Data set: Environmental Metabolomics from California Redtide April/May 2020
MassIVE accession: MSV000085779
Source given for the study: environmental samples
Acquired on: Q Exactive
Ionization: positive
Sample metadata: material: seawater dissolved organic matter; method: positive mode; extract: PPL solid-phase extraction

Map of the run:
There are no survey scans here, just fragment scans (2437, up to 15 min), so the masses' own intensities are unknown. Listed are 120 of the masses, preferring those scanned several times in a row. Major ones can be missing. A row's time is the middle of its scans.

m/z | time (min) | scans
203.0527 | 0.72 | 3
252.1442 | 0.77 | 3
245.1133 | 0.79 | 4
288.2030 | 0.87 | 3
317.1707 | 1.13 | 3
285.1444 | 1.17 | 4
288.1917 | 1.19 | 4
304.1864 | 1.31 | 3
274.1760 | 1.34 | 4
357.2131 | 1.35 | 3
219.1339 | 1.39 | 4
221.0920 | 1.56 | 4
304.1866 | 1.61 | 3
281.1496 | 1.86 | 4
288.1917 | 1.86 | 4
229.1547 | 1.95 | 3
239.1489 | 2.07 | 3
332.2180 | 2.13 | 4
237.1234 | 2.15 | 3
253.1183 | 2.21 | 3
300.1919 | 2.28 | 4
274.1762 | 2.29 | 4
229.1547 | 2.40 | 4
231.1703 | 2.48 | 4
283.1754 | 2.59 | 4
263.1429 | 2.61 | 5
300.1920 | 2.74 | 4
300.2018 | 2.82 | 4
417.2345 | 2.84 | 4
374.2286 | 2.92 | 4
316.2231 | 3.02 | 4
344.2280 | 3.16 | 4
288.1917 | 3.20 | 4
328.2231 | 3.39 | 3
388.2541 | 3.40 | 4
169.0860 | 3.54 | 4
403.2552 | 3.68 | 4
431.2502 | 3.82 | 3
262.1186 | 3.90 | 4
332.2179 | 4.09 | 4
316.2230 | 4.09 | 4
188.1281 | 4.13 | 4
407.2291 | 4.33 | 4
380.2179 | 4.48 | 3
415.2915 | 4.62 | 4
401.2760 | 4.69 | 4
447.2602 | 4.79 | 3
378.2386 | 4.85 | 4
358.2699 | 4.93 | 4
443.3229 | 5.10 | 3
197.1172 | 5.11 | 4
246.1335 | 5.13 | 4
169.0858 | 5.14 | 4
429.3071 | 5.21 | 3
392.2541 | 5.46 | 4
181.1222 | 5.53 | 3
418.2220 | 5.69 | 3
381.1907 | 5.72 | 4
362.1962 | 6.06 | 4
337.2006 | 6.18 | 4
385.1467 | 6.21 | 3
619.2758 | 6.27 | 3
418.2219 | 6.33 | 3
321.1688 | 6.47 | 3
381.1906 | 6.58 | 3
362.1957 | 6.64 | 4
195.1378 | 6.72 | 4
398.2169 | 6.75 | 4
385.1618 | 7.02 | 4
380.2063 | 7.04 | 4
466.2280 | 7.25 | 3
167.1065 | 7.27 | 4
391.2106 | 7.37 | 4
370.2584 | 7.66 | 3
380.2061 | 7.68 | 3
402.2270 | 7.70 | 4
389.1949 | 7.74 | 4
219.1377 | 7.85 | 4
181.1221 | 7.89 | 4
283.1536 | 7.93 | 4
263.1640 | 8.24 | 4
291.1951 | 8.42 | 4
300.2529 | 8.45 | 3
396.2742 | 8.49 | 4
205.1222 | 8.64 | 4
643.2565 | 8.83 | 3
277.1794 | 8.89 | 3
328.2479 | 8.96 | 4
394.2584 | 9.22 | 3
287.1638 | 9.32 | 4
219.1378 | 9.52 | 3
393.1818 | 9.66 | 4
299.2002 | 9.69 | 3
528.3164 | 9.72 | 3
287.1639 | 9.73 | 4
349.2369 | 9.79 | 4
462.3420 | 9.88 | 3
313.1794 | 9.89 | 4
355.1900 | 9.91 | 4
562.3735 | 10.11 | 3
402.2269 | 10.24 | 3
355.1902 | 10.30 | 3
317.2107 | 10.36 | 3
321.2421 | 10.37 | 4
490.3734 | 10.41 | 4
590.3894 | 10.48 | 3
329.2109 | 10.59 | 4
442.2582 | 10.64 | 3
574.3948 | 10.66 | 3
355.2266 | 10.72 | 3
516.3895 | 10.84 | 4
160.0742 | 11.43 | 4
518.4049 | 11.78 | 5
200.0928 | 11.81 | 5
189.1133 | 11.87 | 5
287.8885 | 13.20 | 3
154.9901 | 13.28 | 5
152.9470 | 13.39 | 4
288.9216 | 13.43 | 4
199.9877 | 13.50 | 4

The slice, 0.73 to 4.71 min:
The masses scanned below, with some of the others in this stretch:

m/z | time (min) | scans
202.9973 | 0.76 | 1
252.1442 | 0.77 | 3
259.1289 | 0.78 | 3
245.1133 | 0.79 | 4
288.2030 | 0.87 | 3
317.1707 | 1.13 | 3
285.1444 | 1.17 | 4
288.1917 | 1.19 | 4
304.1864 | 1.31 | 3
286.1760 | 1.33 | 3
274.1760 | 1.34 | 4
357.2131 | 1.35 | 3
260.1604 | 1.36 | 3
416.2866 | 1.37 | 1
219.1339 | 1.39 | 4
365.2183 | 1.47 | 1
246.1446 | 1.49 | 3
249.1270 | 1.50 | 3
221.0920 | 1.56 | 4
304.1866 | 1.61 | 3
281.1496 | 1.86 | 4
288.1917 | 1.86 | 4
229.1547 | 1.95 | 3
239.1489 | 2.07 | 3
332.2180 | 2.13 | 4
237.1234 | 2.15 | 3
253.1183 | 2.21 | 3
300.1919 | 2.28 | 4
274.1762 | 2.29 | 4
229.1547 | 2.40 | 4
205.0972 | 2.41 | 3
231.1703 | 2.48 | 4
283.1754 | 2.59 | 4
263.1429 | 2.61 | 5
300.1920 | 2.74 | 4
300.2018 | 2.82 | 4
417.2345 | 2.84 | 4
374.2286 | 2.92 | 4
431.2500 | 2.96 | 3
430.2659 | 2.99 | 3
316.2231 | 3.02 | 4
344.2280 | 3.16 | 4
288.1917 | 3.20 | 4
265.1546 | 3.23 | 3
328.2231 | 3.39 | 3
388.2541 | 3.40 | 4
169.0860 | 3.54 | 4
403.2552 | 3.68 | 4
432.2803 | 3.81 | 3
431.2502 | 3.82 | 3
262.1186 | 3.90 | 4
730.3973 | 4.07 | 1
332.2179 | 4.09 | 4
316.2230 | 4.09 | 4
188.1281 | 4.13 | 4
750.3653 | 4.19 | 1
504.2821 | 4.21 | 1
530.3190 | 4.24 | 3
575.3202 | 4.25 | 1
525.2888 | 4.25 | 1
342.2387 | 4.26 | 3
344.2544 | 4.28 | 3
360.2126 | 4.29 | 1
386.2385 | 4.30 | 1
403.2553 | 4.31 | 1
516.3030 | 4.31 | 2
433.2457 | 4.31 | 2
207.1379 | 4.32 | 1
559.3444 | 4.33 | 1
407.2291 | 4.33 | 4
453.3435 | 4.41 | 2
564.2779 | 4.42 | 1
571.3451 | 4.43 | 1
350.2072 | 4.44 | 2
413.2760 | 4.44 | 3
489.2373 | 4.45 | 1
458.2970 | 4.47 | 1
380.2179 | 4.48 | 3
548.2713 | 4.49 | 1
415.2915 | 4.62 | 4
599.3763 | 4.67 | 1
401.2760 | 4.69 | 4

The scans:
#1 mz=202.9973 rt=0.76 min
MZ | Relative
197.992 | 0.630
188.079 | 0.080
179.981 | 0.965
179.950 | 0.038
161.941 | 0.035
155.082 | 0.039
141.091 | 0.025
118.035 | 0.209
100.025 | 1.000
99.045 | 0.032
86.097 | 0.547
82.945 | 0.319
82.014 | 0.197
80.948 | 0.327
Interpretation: Reads as inorganic or metal-containing ion. A better scan would help confirm this.

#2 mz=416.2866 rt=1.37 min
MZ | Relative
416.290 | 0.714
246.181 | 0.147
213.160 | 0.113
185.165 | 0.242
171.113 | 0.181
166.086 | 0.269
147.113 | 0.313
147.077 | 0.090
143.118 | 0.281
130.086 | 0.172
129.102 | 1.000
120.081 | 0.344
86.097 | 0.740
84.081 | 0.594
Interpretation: Fragments with one fitting formula: 171.113 C8H15N2O2+, 147.113 C6H15N2O2+, 147.077 C5H11N2O3+, 143.118 C7H15N2O+, 130.086 C6H12NO2+, 129.102 C6H13N2O+, 120.081 C8H10N+, 86.097 C5H12N+, 84.081 C5H10N+. Commonly read as 120.081 (phenylalanine immonium), 86.097 (leucine or isoleucine immonium), 84.081 (lysine or pipecolate immonium), though other structures fit. Formula candidates: C19H38N5O5+ 0.46. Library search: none. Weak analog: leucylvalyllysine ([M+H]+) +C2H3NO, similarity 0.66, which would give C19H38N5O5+.

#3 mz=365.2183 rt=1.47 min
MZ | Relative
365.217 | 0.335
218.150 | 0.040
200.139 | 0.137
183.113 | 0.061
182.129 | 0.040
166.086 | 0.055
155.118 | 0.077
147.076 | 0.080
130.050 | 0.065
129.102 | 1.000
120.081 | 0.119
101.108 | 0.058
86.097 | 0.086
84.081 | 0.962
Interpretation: Tentatively Lys-Ala-Phe, CC(NC(=O)C(N)CCCCN)C(=O)NC(Cc1ccccc1)C(=O)O or a related isomer (C18H28N4O4, [M+H]+).
Annotated peaks:
84.081 C5H10N+
86.097 C5H12N+
101.108 C5H13N2+
120.081 C8H10N+
129.102 C6H13N2O+
130.050 C5H8NO3+
147.076 C5H11N2O3+
155.118 C8H15N2O+
166.086 C9H12NO2+
182.129 C9H16N3O+
183.113 C9H15N2O2+
200.139 C9H18N3O2+
365.217 C18H29N4O4+ (precursor)

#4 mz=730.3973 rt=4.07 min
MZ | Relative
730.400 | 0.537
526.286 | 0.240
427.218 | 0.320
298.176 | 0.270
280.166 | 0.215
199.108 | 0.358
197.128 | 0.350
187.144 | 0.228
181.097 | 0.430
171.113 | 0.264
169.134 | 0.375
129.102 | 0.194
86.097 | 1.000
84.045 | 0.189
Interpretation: C32H56N7O12+; most likely C32H55N7O12 as [M+H]+. No structure assigned.
Annotated peaks:
84.045 C4H6NO+
86.097 C5H12N+
129.102 C6H13N2O+
169.134 C9H17N2O+
171.113 C8H15N2O2+
181.097 C9H13N2O2+
187.144 C9H19N2O2+
197.128 C10H17N2O2+
199.108 C9H15N2O3+
280.166 C14H22N3O3+
298.176 C14H24N3O4+
730.400 C32H56N7O12+ (precursor)

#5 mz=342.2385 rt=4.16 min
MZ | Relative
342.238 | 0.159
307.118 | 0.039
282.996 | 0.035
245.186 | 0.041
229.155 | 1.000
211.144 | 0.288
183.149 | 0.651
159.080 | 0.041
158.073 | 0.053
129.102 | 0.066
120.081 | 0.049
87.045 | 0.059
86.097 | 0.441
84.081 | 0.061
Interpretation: [M+H]+ of C17H31N3O4. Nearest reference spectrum diprotin A, CCC(C)C(N)C(=O)N1CCCC1C(=O)NC(C(=O)O)C(C)CC; the fit is partial, so an isomer is as likely.
Annotated peaks:
86.097 C5H12N+
183.149 C10H19N2O+
211.144 C11H19N2O2+
229.155 C11H21N2O3+
342.238 C17H32N3O4+ (precursor)

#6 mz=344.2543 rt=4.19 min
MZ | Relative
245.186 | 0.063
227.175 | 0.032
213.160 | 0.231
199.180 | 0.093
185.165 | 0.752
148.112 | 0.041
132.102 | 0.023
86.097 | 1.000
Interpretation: Tentatively Val-Leu-Ile, CCC(C)C(NC(=O)C(CC(C)C)NC(=O)C(N)C(C)C)C(=O)O or a related isomer (C17H33N3O4, [M+H]+). Class: Polypeptides.
Annotated peaks:
86.097 C5H12N+
148.112 C10H14N+
185.165 C10H21N2O+
199.180 C11H23N2O+
213.160 C11H21N2O2+
245.186 C12H25N2O3+ loss of C5H9NO

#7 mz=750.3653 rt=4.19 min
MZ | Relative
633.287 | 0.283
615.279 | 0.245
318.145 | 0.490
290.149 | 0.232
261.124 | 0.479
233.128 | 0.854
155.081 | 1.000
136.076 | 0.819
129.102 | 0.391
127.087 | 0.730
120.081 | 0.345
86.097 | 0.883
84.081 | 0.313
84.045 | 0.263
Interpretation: Ion formula probably C34H52N7O12+. A better scan would help confirm this.
Annotated peaks:
84.045 C4H6NO+
84.081 C5H10N+
86.097 C5H12N+
120.081 C8H10N+
127.087 C6H11N2O+
129.102 C6H13N2O+
136.076 C8H10NO+
155.081 C7H11N2O2+
233.128 C13H17N2O2+
261.124 C14H17N2O3+
290.149 C15H20N3O3+
318.145 C16H20N3O4+
633.287 C29H41N6O10+

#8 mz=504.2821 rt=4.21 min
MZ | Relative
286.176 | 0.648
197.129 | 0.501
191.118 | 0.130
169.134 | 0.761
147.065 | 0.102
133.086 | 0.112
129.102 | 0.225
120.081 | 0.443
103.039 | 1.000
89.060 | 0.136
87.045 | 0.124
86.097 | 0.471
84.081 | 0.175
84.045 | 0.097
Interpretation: Ion formula probably C25H38N5O6+. A better scan would help confirm this.
Annotated peaks:
84.045 C4H6NO+
84.081 C5H10N+
86.097 C5H12N+
87.045 C4H7O2+
103.039 C4H7O3+
120.081 C8H10N+
129.102 C6H13N2O+
147.065 C6H11O4+
169.134 C9H17N2O+
191.118 C11H15N2O+
197.129 C10H17N2O2+
286.176 C13H24N3O4+

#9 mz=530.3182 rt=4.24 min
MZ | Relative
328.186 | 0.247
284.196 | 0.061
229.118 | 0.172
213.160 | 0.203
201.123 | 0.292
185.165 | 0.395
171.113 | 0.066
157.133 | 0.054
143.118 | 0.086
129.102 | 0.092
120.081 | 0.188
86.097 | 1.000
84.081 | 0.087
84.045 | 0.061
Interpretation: Ion formula probably C24H44N5O8+.
Annotated peaks:
84.045 C4H6NO+
84.081 C5H10N+
86.097 C5H12N+
120.081 C8H10N+
129.102 C6H13N2O+
143.118 C7H15N2O+
157.133 C8H17N2O+
171.113 C8H15N2O2+
185.165 C10H21N2O+
201.123 C9H17N2O3+
213.160 C11H21N2O2+
229.118 C10H17N2O4+
284.196 C14H26N3O3+
328.186 C15H26N3O5+

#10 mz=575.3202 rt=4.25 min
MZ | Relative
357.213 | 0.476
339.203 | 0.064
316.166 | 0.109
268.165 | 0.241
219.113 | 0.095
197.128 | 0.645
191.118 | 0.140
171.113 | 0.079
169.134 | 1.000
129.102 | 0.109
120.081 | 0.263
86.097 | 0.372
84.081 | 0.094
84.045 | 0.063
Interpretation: Ion formula probably C28H43N6O7+.
Annotated peaks:
84.045 C4H6NO+
84.081 C5H10N+
86.097 C5H12N+
120.081 C8H10N+
129.102 C6H13N2O+
169.134 C9H17N2O+
171.113 C8H15N2O2+
191.118 C11H15N2O+
197.128 C10H17N2O2+
219.113 C12H15N2O2+
268.165 C13H22N3O3+
316.166 C17H22N3O3+
339.203 C16H27N4O4+
357.213 C16H29N4O5+

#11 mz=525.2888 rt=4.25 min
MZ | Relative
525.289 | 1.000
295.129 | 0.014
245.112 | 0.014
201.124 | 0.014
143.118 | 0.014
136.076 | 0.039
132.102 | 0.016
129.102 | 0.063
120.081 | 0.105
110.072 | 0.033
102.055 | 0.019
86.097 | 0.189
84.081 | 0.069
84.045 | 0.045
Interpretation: Fragments with one fitting formula: 143.118 C7H15N2O+, 136.076 C8H10NO+, 132.102 C6H14NO2+, 129.102 C6H13N2O+, 120.081 C8H10N+, 110.072 C5H8N3+, 102.055 C4H8NO2+, 86.097 C5H12N+, 84.081 C5H10N+, 84.045 C4H6NO+. Commonly read as 136.076 (tyrosine immonium), 120.081 (phenylalanine immonium), 110.072 (histidine immonium), though other structures fit. Formula candidates: C29H41N4O3S+ 0.18. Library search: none.

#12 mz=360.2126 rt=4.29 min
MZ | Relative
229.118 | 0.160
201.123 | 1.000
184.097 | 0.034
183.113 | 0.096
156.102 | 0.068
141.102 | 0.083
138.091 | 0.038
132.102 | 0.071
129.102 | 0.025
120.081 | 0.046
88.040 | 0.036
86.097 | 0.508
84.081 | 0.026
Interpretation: C16H30N3O6+; most likely C16H29N3O6 as [M+H]+. No structure assigned.
Annotated peaks:
86.097 C5H12N+
120.081 C8H10N+
132.102 C6H14NO2+
141.102 C7H13N2O+
156.102 C8H14NO2+
183.113 C9H15N2O2+
201.123 C9H17N2O3+
229.118 C10H17N2O4+
Structure candidates for C16H29N3O6 [M+H]+, most likely first:
Asp-Ile-Ile, CCC(C)C(NC(=O)C(NC(=O)C(N)CC(=O)O)C(C)CC)C(=O)O 11%
Asp-Leu-Ile, CCC(C)C(NC(=O)C(CC(C)C)NC(=O)C(N)CC(=O)O)C(=O)O 8%
Asp-Leu-Leu, CC(C)CC(NC(=O)C(CC(C)C)NC(=O)C(N)CC(=O)O)C(=O)O 7%
Asp-Ile-Leu, CCC(C)C(NC(=O)C(N)CC(=O)O)C(=O)NC(CC(C)C)C(=O)O 7%
not listed 67%

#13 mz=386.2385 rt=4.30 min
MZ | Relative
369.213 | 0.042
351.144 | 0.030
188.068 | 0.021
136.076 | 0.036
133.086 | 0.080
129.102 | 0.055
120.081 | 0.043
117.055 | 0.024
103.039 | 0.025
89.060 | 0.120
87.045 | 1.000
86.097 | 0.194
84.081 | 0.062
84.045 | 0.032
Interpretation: C16H36NO9+; most likely C16H32O9 as [M+NH4]+. No structure assigned. A better scan would help confirm this.
Annotated peaks:
87.045 C4H7O2+
89.060 C4H9O2+
133.086 C6H13O3+
369.213 C16H33O9+ loss of NH3

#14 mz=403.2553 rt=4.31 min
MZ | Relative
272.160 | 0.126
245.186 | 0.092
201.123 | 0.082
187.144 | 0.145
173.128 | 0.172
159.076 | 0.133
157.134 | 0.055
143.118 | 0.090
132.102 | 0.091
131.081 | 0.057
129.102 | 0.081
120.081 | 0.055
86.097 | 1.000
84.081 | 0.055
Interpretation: Ion formula probably C18H35N4O6+.
Annotated peaks:
84.081 C5H10N+
86.097 C5H12N+
120.081 C8H10N+
129.102 C6H13N2O+
131.081 C5H11N2O2+
132.102 C6H14NO2+
143.118 C7H15N2O+
157.134 C8H17N2O+
159.076 C6H11N2O3+
173.128 C8H17N2O2+
187.144 C9H19N2O2+
201.123 C9H17N2O3+
245.186 C12H25N2O3+
272.160 C12H22N3O4+

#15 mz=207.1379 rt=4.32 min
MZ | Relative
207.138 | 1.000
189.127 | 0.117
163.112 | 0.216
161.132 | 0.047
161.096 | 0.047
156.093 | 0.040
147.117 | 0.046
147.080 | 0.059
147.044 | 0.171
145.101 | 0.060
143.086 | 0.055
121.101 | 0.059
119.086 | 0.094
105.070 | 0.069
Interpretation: C13H19O2+; most likely C13H18O2 as [M+H]+. No structure assigned.
Annotated peaks:
105.070 C8H9+
119.086 C9H11+ loss of C4H8O2
121.101 C9H13+ loss of C4H6O2
143.086 C11H11+
145.101 C11H13+ loss of C2H6O2
147.080 C10H11O+ loss of C3H8O
147.117 C11H15+ loss of C2H4O2
156.093 C12H12+•
161.096 C11H13O+ loss of C2H6O
161.132 C12H17+ loss of CH2O2
163.112 C11H15O+ loss of C2H4O
189.127 C13H17O+ loss of H2O
207.138 C13H19O2+ (precursor)

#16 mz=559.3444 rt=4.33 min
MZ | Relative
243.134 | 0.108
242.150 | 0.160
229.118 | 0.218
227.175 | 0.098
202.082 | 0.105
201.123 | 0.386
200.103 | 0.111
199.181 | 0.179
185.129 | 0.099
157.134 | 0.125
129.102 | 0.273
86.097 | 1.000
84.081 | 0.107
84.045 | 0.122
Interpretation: C25H47N6O8+; most likely C25H46N6O8 as [M+H]+. No structure assigned.
Annotated peaks:
84.045 C4H6NO+
84.081 C5H10N+
86.097 C5H12N+
129.102 C6H13N2O+
157.134 C8H17N2O+
185.129 C9H17N2O2+
199.181 C11H23N2O+
200.103 C8H14N3O3+
201.123 C9H17N2O3+
202.082 C7H12N3O4+
227.175 C12H23N2O2+
229.118 C10H17N2O4+
242.150 C11H20N3O3+
243.134 C11H19N2O4+

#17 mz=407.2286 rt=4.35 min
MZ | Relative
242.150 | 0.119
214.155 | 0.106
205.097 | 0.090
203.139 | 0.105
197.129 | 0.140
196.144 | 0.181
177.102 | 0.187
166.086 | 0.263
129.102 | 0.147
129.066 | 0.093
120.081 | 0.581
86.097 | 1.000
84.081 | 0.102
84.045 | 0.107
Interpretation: Tentatively Gln-Ile-Phe, CCC(C)C(NC(=O)C(N)CCC(N)=O)C(=O)NC(Cc1ccccc1)C(=O)O or a related isomer (C20H30N4O5, [M+H]+). Class: Polypeptides.
Annotated peaks:
84.045 C4H6NO+
84.081 C5H10N+
86.097 C5H12N+
120.081 C8H10N+
129.066 C5H9N2O2+
129.102 C6H13N2O+
166.086 C9H12NO2+
177.102 C10H13N2O+
196.144 C10H18N3O+
197.129 C10H17N2O2+
203.139 C9H19N2O3+
205.097 C11H13N2O2+
214.155 C10H20N3O2+
242.150 C11H20N3O3+
Structure candidates for C20H30N4O5 [M+H]+, most likely first:
Gln-Ile-Phe, CCC(C)C(NC(=O)C(N)CCC(N)=O)C(=O)NC(Cc1ccccc1)C(=O)O 26%
Gln-Leu-Phe, CC(C)CC(NC(=O)C(N)CCC(N)=O)C(=O)NC(Cc1ccccc1)C(=O)O 8%
not listed 66%

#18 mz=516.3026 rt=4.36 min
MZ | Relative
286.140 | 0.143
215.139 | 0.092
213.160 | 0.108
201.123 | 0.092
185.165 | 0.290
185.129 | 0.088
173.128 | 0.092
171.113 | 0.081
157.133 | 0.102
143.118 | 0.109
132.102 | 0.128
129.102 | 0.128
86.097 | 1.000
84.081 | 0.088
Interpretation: C23H42N5O8+; most likely C23H41N5O8 as [M+H]+. No structure assigned.
Annotated peaks:
84.081 C5H10N+
86.097 C5H12N+
129.102 C6H13N2O+
132.102 C6H14NO2+
143.118 C7H15N2O+
157.133 C8H17N2O+
171.113 C8H15N2O2+
173.128 C8H17N2O2+
185.129 C9H17N2O2+
185.165 C10H21N2O+
201.123 C9H17N2O3+
213.160 C11H21N2O2+
215.139 C10H19N2O3+
286.140 C12H20N3O5+

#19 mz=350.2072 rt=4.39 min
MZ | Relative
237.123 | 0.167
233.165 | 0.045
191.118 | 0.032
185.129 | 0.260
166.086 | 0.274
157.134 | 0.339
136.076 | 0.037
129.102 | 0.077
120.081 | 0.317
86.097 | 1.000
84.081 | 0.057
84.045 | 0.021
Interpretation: Likely Ile-Ala-Phe, CCC(C)C(N)C(=O)NC(C)C(=O)NC(Cc1ccccc1)C(=O)O or a close isomer (C18H27N3O4, [M+H]+). Class: Polypeptides.
Annotated peaks:
84.081 C5H10N+
86.097 C5H12N+
120.081 C8H10N+
129.102 C6H13N2O+
157.134 C8H17N2O+
166.086 C9H12NO2+
185.129 C9H17N2O2+
233.165 C14H21N2O+
237.123 C12H17N2O3+

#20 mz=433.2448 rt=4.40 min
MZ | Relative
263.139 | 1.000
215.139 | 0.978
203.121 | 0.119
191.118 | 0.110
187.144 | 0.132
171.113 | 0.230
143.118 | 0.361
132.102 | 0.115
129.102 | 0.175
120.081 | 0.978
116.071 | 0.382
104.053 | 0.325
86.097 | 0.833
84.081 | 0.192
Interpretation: Fragments with one fitting formula: 171.113 C8H15N2O2+, 143.118 C7H15N2O+, 132.102 C6H14NO2+, 129.102 C6H13N2O+, 120.081 C8H10N+, 116.071 C5H10NO2+, 86.097 C5H12N+, 84.081 C5H10N+. Commonly read as 120.081 (phenylalanine immonium), 86.097 (leucine or isoleucine immonium), 84.081 (lysine or pipecolate immonium), though other structures fit. Formula candidates: C22H33N4O5+ 0.09. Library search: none.

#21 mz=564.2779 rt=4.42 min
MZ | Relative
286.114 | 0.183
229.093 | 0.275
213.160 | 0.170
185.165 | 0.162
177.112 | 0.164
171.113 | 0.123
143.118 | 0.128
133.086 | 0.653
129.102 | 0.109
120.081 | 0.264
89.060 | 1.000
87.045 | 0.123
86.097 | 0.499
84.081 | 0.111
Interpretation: Fragments with one fitting formula: 171.113 C8H15N2O2+, 143.118 C7H15N2O+, 133.086 C6H13O3+, 129.102 C6H13N2O+, 120.081 C8H10N+, 89.060 C4H9O2+, 87.045 C4H7O2+, 86.097 C5H12N+, 84.081 C5H10N+. Commonly read as 133.086 (polyethylene glycol unit), 120.081 (phenylalanine immonium), 89.060 (polyethylene glycol unit), though other structures fit. No formula scored well. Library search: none.

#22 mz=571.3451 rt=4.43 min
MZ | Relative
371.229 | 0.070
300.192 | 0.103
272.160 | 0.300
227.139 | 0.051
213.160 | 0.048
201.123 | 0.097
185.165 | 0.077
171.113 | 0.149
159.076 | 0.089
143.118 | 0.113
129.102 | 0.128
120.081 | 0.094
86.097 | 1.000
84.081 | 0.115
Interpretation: Ion formula C26H47N6O8+; adduct and structure open. This ion alone may not settle the call.
Annotated peaks:
84.081 C5H10N+
86.097 C5H12N+
120.081 C8H10N+
129.102 C6H13N2O+
143.118 C7H15N2O+
159.076 C6H11N2O3+
171.113 C8H15N2O2+
185.165 C10H21N2O+
201.123 C9H17N2O3+
213.160 C11H21N2O2+
227.139 C11H19N2O3+
272.160 C12H22N3O4+
300.192 C14H26N3O4+
371.229 C17H31N4O5+

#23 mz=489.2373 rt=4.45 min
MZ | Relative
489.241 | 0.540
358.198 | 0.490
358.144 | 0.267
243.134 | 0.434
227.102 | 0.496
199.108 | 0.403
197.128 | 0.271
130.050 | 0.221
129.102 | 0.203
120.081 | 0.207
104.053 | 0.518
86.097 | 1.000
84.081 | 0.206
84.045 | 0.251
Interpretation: C21H37N4O7S+; most likely C21H36N4O7S as [M+H]+. No structure assigned.
Annotated peaks:
84.045 C4H6NO+
84.081 C5H10N+
86.097 C5H12N+
104.053 C4H10NS+
120.081 C8H10N+
129.102 C6H13N2O+
130.050 C5H8NO3+
197.128 C10H17N2O2+
199.108 C9H15N2O3+
227.102 C10H15N2O4+
243.134 C11H19N2O4+
358.198 C16H28N3O6+
489.241 C21H37N4O7S+ (precursor)

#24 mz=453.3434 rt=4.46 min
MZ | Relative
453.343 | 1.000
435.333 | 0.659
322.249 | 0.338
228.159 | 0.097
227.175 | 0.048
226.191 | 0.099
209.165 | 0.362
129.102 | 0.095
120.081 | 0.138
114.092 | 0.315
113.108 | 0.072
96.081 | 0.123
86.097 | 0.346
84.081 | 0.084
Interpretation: Ion formula C24H45N4O4+; adduct and structure open. Class: Lactams.
Annotated peaks:
84.081 C5H10N+
86.097 C5H12N+
96.081 C6H10N+
113.108 C6H13N2+
114.092 C6H12NO+
120.081 C8H10N+
129.102 C6H13N2O+
209.165 C12H21N2O+
226.191 C12H24N3O+
227.175 C12H23N2O2+
228.159 C12H22NO3+
322.249 C18H32N3O2+
435.333 C24H43N4O3+ loss of H2O
453.343 C24H45N4O4+ (precursor)

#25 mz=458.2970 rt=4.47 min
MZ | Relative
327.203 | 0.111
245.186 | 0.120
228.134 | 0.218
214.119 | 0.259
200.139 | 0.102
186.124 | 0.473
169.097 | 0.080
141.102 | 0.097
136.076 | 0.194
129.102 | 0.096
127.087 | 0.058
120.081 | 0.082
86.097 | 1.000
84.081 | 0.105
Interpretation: C21H40N5O6+; most likely C21H39N5O6 as [M+H]+. No structure assigned.
Annotated peaks:
84.081 C5H10N+
86.097 C5H12N+
120.081 C8H10N+
127.087 C6H11N2O+
129.102 C6H13N2O+
136.076 C8H10NO+
141.102 C7H13N2O+
169.097 C8H13N2O2+
186.124 C8H16N3O2+
200.139 C9H18N3O2+
214.119 C9H16N3O3+
228.134 C10H18N3O3+
245.186 C12H25N2O3+
327.203 C15H27N4O4+

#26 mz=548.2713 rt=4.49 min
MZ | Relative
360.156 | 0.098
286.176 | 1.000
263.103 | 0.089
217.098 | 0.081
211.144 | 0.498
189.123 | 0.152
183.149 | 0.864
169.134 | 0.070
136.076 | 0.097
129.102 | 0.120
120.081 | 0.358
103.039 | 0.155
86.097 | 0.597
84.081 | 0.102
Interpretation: C26H38N5O8+; most likely C26H37N5O8 as [M+H]+. No structure assigned. Class: Polypeptides.
Annotated peaks:
84.081 C5H10N+
86.097 C5H12N+
103.039 C4H7O3+
120.081 C8H10N+
129.102 C6H13N2O+
136.076 C8H10NO+
169.134 C9H17N2O+
183.149 C10H19N2O+
189.123 C8H17N2O3+
211.144 C11H19N2O2+
217.098 C12H13N2O2+
263.103 C13H15N2O4+
286.176 C13H24N3O4+
360.156 C18H22N3O5+

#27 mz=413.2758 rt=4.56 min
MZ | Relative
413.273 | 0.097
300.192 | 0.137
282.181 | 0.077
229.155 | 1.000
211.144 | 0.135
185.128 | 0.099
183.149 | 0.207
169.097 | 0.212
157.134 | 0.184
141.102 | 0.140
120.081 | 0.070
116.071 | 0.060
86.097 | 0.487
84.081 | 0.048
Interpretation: C20H37N4O5+; most likely C20H36N4O5 as [M+H]+. No structure assigned.
Annotated peaks:
84.081 C5H10N+
86.097 C5H12N+
116.071 C5H10NO2+
120.081 C8H10N+
141.102 C7H13N2O+
157.134 C8H17N2O+
169.097 C8H13N2O2+
183.149 C10H19N2O+
185.128 C9H17N2O2+
211.144 C11H19N2O2+
229.155 C11H21N2O3+
282.181 C14H24N3O3+
300.192 C14H26N3O4+
413.273 C20H37N4O5+ (precursor)

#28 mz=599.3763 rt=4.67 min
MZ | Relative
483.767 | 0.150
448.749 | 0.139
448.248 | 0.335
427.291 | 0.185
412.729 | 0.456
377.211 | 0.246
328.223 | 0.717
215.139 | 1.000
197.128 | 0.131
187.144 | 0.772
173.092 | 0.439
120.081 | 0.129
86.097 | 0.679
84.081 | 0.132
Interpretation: C28H51N6O8+; most likely C28H50N6O8 as [M+H]+. No structure assigned.
Annotated peaks:
84.081 C5H10N+
86.097 C5H12N+
120.081 C8H10N+
173.092 C7H13N2O3+
187.144 C9H19N2O2+
197.128 C10H17N2O2+
215.139 C10H19N2O3+
328.223 C16H30N3O4+
427.291 C21H39N4O5+

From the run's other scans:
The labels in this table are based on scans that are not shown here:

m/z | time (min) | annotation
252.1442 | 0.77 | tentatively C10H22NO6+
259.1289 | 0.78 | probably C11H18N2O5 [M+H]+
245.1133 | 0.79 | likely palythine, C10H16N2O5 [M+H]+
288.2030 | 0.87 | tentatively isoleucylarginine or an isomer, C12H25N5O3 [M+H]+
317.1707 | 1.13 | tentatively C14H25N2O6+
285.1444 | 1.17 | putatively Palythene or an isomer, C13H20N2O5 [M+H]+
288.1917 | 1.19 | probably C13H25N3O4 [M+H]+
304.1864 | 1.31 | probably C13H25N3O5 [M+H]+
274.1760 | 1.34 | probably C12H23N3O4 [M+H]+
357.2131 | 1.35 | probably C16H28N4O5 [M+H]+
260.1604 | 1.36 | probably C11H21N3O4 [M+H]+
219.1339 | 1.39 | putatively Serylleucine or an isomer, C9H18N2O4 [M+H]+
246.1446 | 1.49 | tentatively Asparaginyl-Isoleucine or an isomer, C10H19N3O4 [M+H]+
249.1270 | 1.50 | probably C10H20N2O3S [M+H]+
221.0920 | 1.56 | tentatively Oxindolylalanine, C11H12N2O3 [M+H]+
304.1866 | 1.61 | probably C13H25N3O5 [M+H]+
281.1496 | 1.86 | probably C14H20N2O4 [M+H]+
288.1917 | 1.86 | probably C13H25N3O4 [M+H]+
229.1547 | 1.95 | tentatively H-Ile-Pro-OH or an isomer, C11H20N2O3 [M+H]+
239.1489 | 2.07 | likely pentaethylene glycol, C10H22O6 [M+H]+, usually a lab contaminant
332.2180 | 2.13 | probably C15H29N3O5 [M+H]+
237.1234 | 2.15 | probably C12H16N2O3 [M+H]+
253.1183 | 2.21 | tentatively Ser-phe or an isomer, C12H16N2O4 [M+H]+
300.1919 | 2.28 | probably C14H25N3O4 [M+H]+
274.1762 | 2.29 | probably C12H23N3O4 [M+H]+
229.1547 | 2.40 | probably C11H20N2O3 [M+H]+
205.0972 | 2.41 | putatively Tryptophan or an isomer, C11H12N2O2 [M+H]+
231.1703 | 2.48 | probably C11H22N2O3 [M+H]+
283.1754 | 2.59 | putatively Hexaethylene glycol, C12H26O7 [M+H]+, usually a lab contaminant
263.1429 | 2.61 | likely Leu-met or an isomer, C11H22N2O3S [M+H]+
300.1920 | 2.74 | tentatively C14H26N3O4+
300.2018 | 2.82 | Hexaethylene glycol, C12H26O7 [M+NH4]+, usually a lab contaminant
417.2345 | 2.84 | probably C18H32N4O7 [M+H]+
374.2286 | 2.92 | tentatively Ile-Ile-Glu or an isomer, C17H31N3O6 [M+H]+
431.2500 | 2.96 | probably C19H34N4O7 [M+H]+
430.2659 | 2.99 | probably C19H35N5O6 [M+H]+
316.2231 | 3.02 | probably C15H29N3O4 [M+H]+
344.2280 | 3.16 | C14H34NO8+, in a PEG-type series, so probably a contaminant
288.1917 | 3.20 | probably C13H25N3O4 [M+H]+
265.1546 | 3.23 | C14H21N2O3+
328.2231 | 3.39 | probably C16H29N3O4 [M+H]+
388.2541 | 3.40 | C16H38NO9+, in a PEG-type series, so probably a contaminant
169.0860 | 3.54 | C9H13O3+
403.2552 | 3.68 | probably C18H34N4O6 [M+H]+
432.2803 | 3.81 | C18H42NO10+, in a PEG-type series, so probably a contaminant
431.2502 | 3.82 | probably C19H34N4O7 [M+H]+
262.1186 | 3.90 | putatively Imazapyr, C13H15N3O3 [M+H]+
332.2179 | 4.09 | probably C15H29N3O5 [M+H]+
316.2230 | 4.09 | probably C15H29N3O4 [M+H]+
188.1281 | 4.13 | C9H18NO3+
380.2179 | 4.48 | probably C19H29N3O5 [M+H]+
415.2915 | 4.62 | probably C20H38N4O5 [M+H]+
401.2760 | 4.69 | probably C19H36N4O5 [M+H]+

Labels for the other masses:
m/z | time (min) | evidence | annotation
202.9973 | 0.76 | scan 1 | probably an inorganic or metal-containing ion
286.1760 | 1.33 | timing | probably [M+H-H2O]+ of the molecule that gives 304.1864 (C13H25N3O5)
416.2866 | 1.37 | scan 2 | unlabelled
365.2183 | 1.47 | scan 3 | tentatively Lys-Ala-Phe or an isomer, C18H28N4O4 [M+H]+
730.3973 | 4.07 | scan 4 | probably C32H55N7O12 [M+H]+
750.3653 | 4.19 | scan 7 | tentatively C34H52N7O12+
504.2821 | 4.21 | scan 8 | tentatively C25H38N5O6+
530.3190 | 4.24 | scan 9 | tentatively C24H44N5O8+
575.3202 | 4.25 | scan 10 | tentatively C28H43N6O7+
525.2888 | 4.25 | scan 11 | unlabelled
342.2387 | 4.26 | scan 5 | tentatively diprotin A or an isomer, C17H31N3O4 [M+H]+
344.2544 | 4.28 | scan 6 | tentatively Val-Leu-Ile or an isomer, C17H33N3O4 [M+H]+
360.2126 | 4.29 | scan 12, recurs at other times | probably C16H29N3O6 [M+H]+ (perhaps background, or a peak's tail)
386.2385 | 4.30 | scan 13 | probably C16H32O9 [M+NH4]+
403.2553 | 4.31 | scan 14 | tentatively C18H35N4O6+
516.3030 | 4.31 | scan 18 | probably C23H41N5O8 [M+H]+
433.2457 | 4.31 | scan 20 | unlabelled
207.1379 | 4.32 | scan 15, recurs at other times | probably C13H18O2 [M+H]+ (perhaps background, or a peak's tail)
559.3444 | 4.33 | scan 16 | probably C25H46N6O8 [M+H]+
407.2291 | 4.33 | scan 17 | tentatively Gln-Ile-Phe or an isomer, C20H30N4O5 [M+H]+
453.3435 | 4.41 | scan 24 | C24H45N4O4+
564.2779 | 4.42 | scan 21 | unlabelled
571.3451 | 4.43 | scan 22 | probably C26H47N6O8+
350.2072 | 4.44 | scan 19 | likely Ile-Ala-Phe or an isomer, C18H27N3O4 [M+H]+
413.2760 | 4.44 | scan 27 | probably C20H36N4O5 [M+H]+
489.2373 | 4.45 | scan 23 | probably C21H36N4O7S [M+H]+
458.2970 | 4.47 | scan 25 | probably C21H39N5O6 [M+H]+
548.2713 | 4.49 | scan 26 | probably C26H37N5O8 [M+H]+
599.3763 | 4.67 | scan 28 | probably C28H50N6O8 [M+H]+

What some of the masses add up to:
- At 1.31 min, 2 masses probably come from one molecule, C13H25N3O5: 304.1864 [M+H]+ and 286.1760 [M+H-H2O]+.